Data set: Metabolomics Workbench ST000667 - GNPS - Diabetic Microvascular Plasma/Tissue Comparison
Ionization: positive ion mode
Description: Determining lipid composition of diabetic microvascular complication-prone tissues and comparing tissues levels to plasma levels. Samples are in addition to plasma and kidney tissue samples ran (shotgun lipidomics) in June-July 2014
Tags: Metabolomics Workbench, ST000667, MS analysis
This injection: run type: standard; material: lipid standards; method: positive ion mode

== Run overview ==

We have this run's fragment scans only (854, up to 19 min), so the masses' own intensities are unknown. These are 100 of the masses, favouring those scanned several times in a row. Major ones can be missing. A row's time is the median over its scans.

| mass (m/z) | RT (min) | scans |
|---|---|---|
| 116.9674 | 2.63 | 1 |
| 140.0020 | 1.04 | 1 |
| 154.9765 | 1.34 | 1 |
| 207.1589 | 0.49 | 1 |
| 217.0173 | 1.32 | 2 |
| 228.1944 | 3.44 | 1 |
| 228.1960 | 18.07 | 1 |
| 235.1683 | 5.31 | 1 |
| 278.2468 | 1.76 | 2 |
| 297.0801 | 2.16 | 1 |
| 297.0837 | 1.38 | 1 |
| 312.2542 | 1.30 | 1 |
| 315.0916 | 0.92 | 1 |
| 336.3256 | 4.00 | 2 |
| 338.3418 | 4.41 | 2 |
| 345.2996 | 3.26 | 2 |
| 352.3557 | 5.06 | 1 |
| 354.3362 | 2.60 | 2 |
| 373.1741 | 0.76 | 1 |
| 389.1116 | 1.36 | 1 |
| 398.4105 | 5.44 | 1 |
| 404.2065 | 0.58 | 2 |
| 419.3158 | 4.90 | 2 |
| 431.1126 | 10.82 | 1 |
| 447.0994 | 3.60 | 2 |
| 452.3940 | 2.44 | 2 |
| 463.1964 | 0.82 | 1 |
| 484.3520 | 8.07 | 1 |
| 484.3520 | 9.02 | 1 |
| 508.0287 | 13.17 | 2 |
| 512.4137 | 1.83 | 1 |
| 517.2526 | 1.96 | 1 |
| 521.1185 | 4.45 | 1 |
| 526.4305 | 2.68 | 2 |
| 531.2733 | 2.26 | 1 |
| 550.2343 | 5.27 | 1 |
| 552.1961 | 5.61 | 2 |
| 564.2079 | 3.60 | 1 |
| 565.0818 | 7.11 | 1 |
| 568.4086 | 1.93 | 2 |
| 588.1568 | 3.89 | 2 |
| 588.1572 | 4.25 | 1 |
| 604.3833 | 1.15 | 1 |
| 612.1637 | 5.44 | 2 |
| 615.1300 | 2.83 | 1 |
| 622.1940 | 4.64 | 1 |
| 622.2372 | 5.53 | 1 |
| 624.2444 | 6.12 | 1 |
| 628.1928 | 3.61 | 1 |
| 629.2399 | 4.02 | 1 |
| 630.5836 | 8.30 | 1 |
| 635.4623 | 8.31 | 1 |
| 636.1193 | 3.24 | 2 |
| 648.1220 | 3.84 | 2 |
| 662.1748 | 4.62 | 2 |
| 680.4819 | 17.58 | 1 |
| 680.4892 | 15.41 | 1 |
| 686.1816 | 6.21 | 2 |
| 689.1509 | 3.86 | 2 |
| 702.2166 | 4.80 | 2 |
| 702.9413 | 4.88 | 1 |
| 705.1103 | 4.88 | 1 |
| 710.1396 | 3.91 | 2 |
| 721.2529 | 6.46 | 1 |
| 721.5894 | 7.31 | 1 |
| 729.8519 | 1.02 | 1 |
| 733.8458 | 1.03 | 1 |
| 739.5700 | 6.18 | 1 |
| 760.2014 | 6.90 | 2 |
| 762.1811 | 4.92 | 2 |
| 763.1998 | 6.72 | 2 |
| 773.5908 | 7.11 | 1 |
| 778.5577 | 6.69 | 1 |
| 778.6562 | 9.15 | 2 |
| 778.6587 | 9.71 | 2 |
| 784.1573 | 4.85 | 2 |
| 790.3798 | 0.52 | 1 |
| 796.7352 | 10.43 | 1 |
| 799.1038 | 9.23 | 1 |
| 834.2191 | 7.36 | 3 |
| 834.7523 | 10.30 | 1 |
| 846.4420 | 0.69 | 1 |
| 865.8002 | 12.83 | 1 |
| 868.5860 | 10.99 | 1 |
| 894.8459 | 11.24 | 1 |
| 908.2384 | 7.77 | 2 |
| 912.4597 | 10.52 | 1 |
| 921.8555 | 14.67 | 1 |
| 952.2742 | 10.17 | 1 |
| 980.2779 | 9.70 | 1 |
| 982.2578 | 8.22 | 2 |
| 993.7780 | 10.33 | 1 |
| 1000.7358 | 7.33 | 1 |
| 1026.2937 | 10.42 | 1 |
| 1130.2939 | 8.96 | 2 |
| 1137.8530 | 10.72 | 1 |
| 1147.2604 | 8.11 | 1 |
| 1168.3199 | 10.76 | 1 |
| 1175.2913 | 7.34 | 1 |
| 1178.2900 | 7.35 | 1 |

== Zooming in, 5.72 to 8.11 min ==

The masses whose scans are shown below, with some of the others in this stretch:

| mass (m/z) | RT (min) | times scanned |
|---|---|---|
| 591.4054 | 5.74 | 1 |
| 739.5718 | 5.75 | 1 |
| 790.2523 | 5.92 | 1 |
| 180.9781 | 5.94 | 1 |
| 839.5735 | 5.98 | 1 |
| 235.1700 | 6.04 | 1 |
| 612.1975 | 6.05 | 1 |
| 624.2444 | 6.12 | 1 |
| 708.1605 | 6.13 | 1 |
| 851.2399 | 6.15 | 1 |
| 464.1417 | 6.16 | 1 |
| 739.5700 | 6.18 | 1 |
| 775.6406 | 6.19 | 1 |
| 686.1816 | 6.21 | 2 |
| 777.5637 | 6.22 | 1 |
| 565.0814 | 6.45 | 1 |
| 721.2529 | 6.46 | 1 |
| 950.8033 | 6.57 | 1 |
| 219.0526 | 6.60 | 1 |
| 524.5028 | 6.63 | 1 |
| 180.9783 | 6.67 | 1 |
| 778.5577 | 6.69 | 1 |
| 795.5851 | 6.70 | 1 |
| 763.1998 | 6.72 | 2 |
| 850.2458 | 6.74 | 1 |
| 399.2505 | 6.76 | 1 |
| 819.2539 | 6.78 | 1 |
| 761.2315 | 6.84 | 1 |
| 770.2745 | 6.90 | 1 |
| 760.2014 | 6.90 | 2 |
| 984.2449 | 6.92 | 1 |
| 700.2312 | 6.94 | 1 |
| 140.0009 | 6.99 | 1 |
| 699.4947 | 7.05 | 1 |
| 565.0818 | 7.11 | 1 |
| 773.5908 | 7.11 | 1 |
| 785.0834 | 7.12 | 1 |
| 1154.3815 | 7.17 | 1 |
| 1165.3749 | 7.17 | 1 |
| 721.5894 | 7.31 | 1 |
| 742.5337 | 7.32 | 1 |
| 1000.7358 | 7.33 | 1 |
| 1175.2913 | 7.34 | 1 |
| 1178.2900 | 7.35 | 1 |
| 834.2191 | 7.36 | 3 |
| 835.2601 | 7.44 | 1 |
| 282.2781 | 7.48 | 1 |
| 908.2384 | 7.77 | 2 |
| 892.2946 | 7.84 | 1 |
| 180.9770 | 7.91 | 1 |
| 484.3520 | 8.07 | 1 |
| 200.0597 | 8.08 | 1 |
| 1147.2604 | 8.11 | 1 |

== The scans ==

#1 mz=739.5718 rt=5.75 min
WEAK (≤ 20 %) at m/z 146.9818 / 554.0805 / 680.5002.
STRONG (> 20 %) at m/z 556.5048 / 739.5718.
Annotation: C40H81N2NaO6P+; most likely C40H81N2O6P as [M+Na]+. No structure assigned. Class: Sphingolipids.
Peak assignments:
  739.5718 C40H81N2NaO6P+ precursor
  680.5002 C37H72NNaO6P+ loss of C3H9N

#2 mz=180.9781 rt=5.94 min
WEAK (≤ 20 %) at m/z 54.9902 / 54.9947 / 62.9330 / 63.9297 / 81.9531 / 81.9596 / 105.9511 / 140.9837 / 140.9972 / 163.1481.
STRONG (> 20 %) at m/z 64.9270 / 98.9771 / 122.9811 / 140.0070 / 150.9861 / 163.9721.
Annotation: Likely inorganic or metal-containing ion.

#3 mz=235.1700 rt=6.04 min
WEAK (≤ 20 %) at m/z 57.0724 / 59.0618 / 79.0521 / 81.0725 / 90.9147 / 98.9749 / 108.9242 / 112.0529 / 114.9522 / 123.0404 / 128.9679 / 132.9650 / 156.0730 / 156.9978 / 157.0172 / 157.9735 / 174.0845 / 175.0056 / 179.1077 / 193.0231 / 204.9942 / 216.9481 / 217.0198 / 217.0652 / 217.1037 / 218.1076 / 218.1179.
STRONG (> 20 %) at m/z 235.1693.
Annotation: Ion formula probably C15H23O2+. This spectrum alone may not be enough to confirm it.

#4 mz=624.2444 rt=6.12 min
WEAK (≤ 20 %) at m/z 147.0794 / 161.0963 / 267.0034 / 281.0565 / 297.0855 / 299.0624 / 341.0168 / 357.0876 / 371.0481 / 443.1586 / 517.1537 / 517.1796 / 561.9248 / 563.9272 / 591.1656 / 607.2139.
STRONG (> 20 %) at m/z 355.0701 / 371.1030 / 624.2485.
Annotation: Likely siloxane background ion.

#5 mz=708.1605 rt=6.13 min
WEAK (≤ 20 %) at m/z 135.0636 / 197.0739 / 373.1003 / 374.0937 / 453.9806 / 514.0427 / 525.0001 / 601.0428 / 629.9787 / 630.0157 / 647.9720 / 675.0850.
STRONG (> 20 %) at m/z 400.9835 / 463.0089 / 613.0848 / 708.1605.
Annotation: No confident match or formula.

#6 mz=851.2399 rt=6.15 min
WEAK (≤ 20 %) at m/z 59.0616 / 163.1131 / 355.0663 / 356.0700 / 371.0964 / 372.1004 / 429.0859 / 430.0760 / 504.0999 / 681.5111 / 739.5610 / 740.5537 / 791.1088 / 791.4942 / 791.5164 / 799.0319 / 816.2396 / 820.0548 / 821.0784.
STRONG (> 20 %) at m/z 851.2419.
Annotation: Small ions: 163.1131 C11H15O+, 59.0616 C2H7N2+.

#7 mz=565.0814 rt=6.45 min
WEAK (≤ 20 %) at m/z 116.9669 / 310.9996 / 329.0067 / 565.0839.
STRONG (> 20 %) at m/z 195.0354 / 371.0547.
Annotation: Candidate ion formulas, none certain: C16H27N2O16P2+ 0.24.

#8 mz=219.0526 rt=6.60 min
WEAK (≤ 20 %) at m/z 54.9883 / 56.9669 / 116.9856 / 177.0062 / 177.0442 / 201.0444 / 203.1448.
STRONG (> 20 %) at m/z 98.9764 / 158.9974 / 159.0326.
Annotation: Likely metal adduct ion.

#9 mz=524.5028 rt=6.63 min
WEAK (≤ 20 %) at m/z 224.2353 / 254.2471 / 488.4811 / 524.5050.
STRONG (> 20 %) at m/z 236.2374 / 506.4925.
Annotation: Likely the lipid Cer 33:1;O2 (C33H65NO3, [M+H]+).
Peak assignments:
  524.5050 C33H66NO3+ precursor
  506.4925 C33H64NO2+ loss of H2O
  488.4811 C33H62NO+ loss of 2 H2O
  254.2471 C16H32NO+
  236.2374 C16H30N+

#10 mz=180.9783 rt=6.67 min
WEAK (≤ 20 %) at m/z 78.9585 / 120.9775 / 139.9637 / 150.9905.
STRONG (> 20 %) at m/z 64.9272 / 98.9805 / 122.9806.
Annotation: Likely inorganic or metal-containing ion.

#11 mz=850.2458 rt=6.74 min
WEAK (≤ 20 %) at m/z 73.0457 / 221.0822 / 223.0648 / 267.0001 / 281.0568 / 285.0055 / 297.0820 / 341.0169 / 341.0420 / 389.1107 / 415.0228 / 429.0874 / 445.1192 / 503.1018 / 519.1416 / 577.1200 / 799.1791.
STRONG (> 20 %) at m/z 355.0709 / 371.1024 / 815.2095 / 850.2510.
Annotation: Likely siloxane background ion.

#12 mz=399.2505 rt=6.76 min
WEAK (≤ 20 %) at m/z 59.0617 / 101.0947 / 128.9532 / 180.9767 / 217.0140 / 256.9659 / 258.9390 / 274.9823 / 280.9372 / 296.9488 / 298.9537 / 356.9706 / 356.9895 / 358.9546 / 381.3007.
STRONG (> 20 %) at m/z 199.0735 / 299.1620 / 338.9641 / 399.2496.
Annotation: Composition C18H40O7P+; not identified further.

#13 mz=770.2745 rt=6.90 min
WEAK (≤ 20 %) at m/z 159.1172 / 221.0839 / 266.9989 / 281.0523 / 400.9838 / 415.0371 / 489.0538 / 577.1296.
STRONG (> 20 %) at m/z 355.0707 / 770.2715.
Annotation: Likely siloxane background ion.

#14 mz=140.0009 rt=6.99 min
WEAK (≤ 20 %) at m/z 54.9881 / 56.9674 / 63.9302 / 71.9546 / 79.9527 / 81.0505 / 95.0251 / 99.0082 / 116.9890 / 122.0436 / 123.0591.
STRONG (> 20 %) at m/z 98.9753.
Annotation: Likely inorganic or metal-containing ion.

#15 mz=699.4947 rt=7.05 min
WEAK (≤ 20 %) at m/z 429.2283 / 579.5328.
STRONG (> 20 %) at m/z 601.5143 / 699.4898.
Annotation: C37H73NaO8P+; most likely C37H73O8P as [M+Na]+. No structure assigned. Class: Glycerophospholipids.
Peak assignments:
  699.4898 C37H73NaO8P+ precursor
  601.5143 C37H70NaO4+ loss of H3PO4
  579.5328 C35H72NaO4+

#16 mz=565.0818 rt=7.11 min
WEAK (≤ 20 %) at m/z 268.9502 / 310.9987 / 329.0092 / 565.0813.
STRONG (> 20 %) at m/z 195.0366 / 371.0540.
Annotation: Candidate ion formulas, none certain: C16H27N2O16P2+ 0.16.

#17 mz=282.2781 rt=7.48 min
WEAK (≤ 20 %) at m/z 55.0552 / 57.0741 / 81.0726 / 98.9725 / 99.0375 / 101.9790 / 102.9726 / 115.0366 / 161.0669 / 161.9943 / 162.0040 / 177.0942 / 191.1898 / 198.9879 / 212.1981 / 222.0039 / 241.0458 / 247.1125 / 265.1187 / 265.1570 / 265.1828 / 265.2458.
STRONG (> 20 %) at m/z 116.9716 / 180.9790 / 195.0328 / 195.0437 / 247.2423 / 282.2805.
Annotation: Losses from the precursor: H2O + NH3 to 247.2423. Small ions: 55.0552 C4H7+.

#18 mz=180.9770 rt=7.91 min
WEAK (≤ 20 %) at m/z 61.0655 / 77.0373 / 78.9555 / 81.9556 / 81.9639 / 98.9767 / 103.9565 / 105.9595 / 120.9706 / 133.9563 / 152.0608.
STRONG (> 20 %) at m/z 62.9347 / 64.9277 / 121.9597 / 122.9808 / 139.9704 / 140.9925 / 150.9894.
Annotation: Likely inorganic or metal-containing ion.

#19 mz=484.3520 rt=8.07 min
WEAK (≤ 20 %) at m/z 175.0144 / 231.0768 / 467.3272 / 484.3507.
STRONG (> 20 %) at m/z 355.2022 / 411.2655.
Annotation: Candidate ion formulas, none certain: C27H51NO4P+ 0.52; C29H46N3O3+ 0.42. Under C27H51NO4P+: assigned ions: 467.3272 C27H48O4P+, 411.2655 C23H40O4P+, 355.2022 C19H32O4P+, 231.0768 C10H16O4P+, 175.0144 C6H8O4P+.

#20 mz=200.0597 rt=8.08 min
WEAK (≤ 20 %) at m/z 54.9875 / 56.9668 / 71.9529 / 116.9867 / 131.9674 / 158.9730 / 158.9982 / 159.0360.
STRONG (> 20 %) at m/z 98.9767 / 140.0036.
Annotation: Probably not a sample metabolite as such: calcium adduct ion, CaC7H14NO3+.

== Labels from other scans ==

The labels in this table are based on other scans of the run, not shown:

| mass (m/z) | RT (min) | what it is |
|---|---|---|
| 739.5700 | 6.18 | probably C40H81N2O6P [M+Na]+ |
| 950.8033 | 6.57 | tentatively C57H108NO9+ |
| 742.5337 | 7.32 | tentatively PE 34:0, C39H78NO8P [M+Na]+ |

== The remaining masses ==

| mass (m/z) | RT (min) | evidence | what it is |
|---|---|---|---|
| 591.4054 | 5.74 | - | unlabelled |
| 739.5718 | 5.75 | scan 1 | probably C40H81N2O6P [M+Na]+ |
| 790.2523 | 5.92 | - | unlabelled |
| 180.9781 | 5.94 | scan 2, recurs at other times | probably an inorganic or metal-containing ion (perhaps background, or a peak's tail) |
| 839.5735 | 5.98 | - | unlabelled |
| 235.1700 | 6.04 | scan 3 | tentatively C15H23O2+ |
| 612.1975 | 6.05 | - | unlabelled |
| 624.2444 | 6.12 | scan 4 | probably a siloxane background ion |
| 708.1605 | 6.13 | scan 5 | unlabelled |
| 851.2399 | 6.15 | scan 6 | unlabelled |
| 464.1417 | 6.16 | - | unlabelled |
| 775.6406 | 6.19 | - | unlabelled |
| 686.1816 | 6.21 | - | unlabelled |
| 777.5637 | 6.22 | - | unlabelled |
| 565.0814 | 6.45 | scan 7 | unlabelled |
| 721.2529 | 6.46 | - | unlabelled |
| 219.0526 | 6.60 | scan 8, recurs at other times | probably a metal adduct ion (perhaps background, or a peak's tail) |
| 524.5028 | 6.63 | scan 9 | likely Cer 33:1;O2, C33H65NO3 [M+H]+ |
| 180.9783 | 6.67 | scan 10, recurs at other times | probably an inorganic or metal-containing ion (perhaps background, or a peak's tail) |
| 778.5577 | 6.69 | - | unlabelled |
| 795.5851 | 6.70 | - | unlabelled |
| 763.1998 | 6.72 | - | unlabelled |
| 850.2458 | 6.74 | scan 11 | probably a siloxane background ion |
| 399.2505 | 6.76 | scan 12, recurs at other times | probably C18H40O7P+ (perhaps background, or a peak's tail) |
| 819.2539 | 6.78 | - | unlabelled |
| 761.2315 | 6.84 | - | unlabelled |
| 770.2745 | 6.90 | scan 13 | probably a siloxane background ion |
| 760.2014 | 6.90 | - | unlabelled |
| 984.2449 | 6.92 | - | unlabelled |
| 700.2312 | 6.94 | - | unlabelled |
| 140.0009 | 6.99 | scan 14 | probably an inorganic or metal-containing ion |
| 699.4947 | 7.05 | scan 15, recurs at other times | probably C37H73O8P [M+Na]+ (perhaps background, or a peak's tail) |
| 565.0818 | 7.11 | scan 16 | unlabelled |
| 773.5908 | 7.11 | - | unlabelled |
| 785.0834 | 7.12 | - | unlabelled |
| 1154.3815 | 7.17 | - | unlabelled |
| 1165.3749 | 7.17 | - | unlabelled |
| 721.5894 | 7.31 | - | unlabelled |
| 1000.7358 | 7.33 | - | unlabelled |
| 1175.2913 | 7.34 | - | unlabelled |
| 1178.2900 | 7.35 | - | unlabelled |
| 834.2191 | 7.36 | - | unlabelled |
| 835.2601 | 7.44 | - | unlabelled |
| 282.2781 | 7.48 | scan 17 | unlabelled |
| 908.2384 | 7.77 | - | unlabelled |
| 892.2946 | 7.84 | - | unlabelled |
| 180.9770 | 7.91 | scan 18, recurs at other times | probably an inorganic or metal-containing ion (perhaps background, or a peak's tail) |
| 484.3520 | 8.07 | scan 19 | unlabelled |
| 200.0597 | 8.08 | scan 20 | probably a calcium adduct ion |
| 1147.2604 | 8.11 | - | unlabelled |